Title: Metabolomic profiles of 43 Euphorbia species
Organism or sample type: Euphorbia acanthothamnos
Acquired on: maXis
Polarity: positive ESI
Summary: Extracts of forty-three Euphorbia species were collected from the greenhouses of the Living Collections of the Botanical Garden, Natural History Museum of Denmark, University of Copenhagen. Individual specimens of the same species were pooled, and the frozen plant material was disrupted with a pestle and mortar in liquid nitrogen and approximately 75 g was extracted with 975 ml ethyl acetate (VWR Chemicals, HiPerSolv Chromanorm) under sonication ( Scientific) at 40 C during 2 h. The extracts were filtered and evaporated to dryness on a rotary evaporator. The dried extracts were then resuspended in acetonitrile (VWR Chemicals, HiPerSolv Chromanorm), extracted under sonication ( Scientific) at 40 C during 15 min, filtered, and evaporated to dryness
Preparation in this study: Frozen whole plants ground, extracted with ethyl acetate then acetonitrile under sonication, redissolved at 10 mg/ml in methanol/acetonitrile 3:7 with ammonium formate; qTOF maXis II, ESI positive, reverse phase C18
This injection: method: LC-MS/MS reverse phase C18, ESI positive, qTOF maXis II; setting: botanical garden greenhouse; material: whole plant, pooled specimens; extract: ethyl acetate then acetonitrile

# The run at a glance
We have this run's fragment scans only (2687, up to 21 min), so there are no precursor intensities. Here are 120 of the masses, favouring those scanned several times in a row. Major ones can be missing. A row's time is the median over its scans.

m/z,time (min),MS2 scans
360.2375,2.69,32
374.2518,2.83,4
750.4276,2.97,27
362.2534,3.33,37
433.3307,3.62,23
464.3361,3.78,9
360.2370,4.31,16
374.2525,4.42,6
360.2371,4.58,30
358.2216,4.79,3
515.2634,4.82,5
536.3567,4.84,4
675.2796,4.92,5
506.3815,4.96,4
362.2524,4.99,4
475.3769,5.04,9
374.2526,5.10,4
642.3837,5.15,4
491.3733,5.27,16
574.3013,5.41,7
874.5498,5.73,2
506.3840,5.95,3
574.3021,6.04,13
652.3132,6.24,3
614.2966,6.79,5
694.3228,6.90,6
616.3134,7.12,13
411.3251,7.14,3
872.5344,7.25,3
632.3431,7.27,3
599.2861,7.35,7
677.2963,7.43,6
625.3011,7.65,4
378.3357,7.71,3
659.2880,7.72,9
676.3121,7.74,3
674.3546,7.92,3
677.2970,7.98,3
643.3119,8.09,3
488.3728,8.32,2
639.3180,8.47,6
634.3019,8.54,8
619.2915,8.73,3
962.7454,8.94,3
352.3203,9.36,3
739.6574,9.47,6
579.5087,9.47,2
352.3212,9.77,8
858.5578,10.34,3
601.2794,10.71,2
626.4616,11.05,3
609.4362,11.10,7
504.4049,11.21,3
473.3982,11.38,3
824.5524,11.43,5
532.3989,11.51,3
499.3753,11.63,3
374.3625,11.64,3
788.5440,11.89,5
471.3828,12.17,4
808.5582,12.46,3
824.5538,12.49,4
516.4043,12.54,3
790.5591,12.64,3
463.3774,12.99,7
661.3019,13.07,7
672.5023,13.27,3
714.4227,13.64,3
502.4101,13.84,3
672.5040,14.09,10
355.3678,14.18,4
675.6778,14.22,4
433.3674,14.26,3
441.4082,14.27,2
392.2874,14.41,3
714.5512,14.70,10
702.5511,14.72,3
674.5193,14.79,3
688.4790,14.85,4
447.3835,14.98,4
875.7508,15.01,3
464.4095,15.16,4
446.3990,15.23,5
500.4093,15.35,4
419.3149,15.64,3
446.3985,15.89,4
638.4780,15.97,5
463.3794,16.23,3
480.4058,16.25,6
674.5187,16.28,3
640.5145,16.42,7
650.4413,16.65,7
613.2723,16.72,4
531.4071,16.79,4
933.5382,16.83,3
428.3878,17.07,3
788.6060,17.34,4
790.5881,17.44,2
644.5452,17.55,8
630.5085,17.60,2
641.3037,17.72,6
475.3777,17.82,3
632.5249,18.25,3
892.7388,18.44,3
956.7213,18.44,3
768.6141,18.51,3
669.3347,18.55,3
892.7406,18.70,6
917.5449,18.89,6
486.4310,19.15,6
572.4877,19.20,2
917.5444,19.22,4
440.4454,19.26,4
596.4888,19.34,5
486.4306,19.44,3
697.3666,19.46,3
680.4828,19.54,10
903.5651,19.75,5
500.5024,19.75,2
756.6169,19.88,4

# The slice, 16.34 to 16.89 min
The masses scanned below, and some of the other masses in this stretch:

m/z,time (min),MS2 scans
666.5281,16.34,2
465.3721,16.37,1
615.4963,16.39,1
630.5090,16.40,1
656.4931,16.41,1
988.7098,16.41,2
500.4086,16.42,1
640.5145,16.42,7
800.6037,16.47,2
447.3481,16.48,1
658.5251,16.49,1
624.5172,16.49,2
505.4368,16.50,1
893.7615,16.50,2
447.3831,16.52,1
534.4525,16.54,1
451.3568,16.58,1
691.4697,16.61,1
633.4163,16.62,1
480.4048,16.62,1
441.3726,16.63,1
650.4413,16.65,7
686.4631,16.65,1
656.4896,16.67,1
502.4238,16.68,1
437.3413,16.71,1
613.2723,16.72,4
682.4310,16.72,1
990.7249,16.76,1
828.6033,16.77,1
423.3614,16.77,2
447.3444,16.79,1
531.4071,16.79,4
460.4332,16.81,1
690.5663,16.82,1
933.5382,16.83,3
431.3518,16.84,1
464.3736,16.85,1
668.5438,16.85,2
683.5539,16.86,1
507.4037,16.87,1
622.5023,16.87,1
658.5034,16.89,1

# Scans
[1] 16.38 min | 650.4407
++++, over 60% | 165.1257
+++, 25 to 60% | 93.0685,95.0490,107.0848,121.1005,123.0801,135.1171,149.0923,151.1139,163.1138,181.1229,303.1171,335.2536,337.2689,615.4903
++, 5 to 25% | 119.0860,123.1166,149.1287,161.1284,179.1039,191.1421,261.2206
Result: Low-mass fragments fit 123.1166 C9H15+, 123.0801 C8H11O+, 107.0848 C8H11+, 95.0490 C6H7O+, 93.0685 C7H9+. No confident formula. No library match.

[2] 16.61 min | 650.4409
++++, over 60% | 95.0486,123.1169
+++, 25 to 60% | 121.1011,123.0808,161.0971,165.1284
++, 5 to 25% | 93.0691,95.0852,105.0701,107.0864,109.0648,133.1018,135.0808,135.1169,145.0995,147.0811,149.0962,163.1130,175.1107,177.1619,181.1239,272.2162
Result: Low-mass fragments fit 145.0995 C11H13+, 109.0648 C7H9O+, 95.0852 C7H11+, 95.0486 C6H7O+, 93.0691 C7H9+. No confident formula. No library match.

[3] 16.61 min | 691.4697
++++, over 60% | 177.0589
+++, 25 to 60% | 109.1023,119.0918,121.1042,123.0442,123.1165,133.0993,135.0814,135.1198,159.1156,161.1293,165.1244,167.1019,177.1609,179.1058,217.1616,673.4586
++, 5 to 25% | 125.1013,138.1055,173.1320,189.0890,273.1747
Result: Low-mass fragments fit 173.1320 C13H17+, 159.1156 C12H15+, 123.1165 C9H15+. No confident formula. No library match.

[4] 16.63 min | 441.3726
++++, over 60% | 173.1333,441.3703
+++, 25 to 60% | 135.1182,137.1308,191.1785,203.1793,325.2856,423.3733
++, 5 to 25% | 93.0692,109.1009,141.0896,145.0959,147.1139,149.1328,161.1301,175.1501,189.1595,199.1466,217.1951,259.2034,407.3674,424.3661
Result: Composition C30H49O2+; not identified further.

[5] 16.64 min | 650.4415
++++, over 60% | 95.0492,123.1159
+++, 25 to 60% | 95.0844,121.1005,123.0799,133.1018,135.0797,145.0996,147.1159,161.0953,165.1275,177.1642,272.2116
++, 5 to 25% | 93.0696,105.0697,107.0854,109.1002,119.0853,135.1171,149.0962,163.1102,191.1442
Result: Low-mass fragments fit 147.1159 C11H15+, 145.0996 C11H13+, 123.1159 C9H15+, 123.0799 C8H11O+, 95.0492 C6H7O+. No confident formula. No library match.

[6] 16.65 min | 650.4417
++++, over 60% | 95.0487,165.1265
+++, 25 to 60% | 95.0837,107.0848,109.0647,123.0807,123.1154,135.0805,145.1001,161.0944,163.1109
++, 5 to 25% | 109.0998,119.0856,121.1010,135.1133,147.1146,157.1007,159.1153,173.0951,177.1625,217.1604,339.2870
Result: Low-mass fragments fit 165.1265 C11H17O+, 145.1001 C11H13+, 123.1154 C9H15+, 107.0848 C8H11+, 95.0487 C6H7O+. No confident formula. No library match.

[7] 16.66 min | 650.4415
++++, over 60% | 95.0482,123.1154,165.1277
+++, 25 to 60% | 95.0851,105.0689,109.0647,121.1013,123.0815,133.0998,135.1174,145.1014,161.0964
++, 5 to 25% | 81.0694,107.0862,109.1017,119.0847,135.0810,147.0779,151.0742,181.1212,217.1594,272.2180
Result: Low-mass fragments fit 133.0998 C10H13+, 123.1154 C9H15+, 109.0647 C7H9O+, 105.0689 C8H9+, 95.0851 C7H11+. No confident formula. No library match.

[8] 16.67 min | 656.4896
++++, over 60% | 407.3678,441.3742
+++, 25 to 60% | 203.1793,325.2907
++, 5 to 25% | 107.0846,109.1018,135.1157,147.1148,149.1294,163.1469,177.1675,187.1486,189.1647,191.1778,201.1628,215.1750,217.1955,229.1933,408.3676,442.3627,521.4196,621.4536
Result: Assigned product ions: 229.1933 C17H25+, 191.1778 C14H23+, 163.1469 C12H19+. Best ion formula, uncertain: C40H66NO6+.

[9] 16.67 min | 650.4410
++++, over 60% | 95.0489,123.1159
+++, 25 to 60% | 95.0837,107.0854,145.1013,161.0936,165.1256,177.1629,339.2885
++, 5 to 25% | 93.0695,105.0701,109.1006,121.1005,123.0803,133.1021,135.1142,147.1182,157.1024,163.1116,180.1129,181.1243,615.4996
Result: Low-mass fragments fit 123.1159 C9H15+, 123.0803 C8H11O+, 107.0854 C8H11+, 95.0489 C6H7O+, 93.0695 C7H9+. No confident formula. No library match.

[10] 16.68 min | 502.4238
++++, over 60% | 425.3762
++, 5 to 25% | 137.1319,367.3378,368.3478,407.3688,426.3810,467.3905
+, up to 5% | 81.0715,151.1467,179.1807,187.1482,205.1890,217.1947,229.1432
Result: Formula candidates: C32H56NO3+, score 0.65. If C32H56NO3+: fragment formulas: 425.3762 C30H49O+, 137.1319 C10H17+. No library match.

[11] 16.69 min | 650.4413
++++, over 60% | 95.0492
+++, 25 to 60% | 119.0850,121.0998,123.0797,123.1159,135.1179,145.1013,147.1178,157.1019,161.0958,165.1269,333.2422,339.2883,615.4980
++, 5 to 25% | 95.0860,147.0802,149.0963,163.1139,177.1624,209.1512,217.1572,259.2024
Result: Low-mass fragments fit 165.1269 C11H17O+, 123.1159 C9H15+, 123.0797 C8H11O+, 119.0850 C9H11+, 95.0492 C6H7O+. No confident formula. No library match.

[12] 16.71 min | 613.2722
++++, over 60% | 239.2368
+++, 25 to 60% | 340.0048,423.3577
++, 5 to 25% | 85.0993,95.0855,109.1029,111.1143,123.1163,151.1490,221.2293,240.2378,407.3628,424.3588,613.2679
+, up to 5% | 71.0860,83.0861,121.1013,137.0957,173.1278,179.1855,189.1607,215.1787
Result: Low-mass fragments fit 123.1163 C9H15+, 95.0855 C7H11+. No confident formula. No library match.

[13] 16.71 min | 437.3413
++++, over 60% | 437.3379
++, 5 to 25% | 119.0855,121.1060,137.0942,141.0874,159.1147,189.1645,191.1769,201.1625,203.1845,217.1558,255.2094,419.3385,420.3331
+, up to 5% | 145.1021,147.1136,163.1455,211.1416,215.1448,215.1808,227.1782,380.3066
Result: Best ion formula, uncertain: C30H45O2+.

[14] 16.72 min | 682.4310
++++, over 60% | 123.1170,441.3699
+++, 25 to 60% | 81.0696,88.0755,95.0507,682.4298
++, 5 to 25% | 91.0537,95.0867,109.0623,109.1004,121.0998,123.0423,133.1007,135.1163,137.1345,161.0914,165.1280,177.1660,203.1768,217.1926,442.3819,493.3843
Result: Best ion formula, uncertain: C40H60NO8+.

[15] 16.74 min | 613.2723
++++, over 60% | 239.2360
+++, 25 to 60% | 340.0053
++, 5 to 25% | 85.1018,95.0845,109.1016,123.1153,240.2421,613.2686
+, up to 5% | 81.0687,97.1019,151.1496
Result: Low-mass fragments fit 123.1153 C9H15+, 95.0845 C7H11+. No confident formula. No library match.

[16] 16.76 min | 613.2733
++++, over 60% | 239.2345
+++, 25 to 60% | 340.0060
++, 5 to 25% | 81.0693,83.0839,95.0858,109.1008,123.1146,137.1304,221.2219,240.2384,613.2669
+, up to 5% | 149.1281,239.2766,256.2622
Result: Low-mass fragments fit 109.1008 C8H13+, 81.0693 C6H9+. No confident formula. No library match.

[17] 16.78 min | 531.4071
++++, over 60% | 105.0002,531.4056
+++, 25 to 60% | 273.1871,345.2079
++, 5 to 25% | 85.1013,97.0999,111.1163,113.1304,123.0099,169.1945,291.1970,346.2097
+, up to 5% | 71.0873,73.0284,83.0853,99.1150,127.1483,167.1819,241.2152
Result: Level 2: C30H58O5S | [M+H]+ | CCCCCCCCCCCCOC(=O)CCSCCC(=O)OCCCCCCC(O)CCCCC The spectrum does not place double bonds or branches. Compound class: Organic acids and derivatives > Carboxylic acids and derivatives.

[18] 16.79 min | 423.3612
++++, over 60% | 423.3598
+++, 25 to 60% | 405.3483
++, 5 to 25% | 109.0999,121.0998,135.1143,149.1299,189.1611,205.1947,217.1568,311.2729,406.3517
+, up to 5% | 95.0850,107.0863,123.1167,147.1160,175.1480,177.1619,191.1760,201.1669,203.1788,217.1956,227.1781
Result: Mass differences fit H2O to 405.3483. Composition C30H47O+; not identified further.

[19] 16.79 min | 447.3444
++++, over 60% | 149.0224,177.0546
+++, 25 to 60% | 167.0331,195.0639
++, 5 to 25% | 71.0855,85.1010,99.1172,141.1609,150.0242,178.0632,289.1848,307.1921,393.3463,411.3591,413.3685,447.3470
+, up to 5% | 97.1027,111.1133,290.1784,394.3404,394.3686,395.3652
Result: Low-mass fragments fit 85.1010 C6H13+, 71.0855 C5H11+. No confident formula. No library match.

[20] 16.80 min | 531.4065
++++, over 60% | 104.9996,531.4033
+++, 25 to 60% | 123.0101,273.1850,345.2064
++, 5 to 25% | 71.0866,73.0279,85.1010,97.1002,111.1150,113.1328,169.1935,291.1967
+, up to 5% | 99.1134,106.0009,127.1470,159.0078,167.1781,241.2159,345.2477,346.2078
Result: Level 2: C30H58O5S | [M+H]+ | CCCCCCCCCCCCOC(=O)CCSCCC(=O)OCCCCCCC(O)CCCCC The spectrum does not place double bonds or branches.

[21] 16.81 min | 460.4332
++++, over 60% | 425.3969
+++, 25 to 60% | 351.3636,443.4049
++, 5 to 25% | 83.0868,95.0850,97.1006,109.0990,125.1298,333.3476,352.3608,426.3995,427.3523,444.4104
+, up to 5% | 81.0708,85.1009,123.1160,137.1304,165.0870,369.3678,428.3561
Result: Mass differences fit NH3 to 443.4049. Low-mass fragments fit 97.1006 C7H13+, 95.0850 C7H11+. No confident formula. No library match.

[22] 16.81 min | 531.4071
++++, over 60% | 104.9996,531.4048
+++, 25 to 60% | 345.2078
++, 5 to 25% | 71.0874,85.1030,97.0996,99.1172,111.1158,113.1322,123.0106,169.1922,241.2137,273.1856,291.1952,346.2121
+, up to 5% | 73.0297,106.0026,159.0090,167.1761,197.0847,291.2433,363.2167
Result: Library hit: CCCCCCCCCCCCOC(=O)CCSCCC(=O)OCCCCCCC(O)CCCCC; C30H58O5S; [M+H]+. Chain, branch and double-bond positions are not determined.

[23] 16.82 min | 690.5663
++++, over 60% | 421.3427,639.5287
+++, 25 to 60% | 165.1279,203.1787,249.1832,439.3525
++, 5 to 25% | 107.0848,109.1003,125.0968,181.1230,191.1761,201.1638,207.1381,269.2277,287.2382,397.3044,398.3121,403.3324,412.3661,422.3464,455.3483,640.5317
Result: Low-mass fragments fit 109.1003 C8H13+, 107.0848 C8H11+. No confident formula. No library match.

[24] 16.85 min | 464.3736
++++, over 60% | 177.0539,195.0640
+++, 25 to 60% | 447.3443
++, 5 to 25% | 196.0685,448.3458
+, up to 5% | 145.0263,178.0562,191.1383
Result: Mass differences fit NH3 to 447.3443. Tentatively octadecyl (E)-3-(4-hydroxy-3-methoxyphenyl)prop-2-enoate, CCCCCCCCCCCCCCCCCCOC(=O)C=Cc1ccc(O)c(OC)c1 or a related isomer (C28H46O4, [M+NH4]+). Class: Cinnamic acids and derivatives.
Structure candidates for C28H46O4 [M+NH4]+, most likely first:
octadecyl (E)-3-(4-hydroxy-3-methoxyphenyl)prop-2-enoate, CCCCCCCCCCCCCCCCCCOC(=O)C=Cc1ccc(O)c(OC)c1: 0.23
COc1cc(C=CC(=O)OCCCCCCCCCCCCCCCC(C)C)ccc1O: 0.08
other: 0.69

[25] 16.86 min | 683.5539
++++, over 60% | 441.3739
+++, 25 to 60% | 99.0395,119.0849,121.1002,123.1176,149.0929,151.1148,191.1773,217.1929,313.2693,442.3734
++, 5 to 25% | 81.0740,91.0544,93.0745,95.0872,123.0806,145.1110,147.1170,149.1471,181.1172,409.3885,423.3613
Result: Low-mass fragments fit 119.0849 C9H11+. No confident formula. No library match.

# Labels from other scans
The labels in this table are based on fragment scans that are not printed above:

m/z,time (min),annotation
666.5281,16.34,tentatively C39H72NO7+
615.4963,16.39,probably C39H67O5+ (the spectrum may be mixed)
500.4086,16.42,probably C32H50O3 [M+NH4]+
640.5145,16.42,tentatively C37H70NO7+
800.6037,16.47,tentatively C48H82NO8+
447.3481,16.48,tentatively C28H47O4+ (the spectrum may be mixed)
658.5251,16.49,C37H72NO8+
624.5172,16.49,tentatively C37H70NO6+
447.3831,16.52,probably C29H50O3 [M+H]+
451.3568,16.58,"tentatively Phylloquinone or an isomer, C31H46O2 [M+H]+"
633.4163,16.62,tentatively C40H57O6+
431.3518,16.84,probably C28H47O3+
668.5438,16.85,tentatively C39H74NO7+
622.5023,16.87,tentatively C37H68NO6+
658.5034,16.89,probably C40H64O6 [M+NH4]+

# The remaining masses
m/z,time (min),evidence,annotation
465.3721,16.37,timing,probably [M+H-H2O]+ of the molecule that gives 500.4086 (C32H50O3)
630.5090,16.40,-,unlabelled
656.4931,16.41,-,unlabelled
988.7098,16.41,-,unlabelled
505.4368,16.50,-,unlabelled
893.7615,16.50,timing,probably [2M+H]+ of the molecule that gives 447.3831 (C29H50O3)
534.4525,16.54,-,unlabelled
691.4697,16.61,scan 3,unlabelled
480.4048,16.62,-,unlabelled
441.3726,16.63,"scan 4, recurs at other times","probably C30H49O2+ (perhaps background, or a peak's tail)"
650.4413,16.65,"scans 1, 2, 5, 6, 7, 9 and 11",unlabelled
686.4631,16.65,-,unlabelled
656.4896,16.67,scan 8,tentatively C40H66NO6+
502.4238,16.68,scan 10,unlabelled
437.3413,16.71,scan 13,tentatively C30H45O2+
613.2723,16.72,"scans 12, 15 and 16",unlabelled
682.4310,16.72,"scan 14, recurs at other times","tentatively C40H60NO8+ (perhaps background, or a peak's tail)"
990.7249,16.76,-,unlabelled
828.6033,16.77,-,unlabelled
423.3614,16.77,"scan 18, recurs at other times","probably C30H47O+ (perhaps background, or a peak's tail)"
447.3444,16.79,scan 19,unlabelled
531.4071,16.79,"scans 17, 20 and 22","putatively CCCCCCCCCCCCOC(=O)CCSCCC(=O)OCCCCCCC(O)CCCCC or an isomer, C30H58O5S [M+H]+, usually a lab contaminant"
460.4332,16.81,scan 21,unlabelled
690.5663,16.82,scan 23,unlabelled
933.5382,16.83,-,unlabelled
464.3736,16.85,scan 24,"tentatively octadecyl (E)-3-(4-hydroxy-3-methoxyphenyl)prop-2-enoate or an isomer, C28H46O4 [M+NH4]+"
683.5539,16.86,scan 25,unlabelled
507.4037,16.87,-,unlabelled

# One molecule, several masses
- At 16.42 min, 2 masses probably come from one molecule, C32H50O3: 500.4086 [M+NH4]+ and 465.3721 [M+H-H2O]+.
- At 16.52 min, 2 masses probably come from one molecule, C29H50O3: 447.3831 [M+H]+ and 893.7615 [2M+H]+.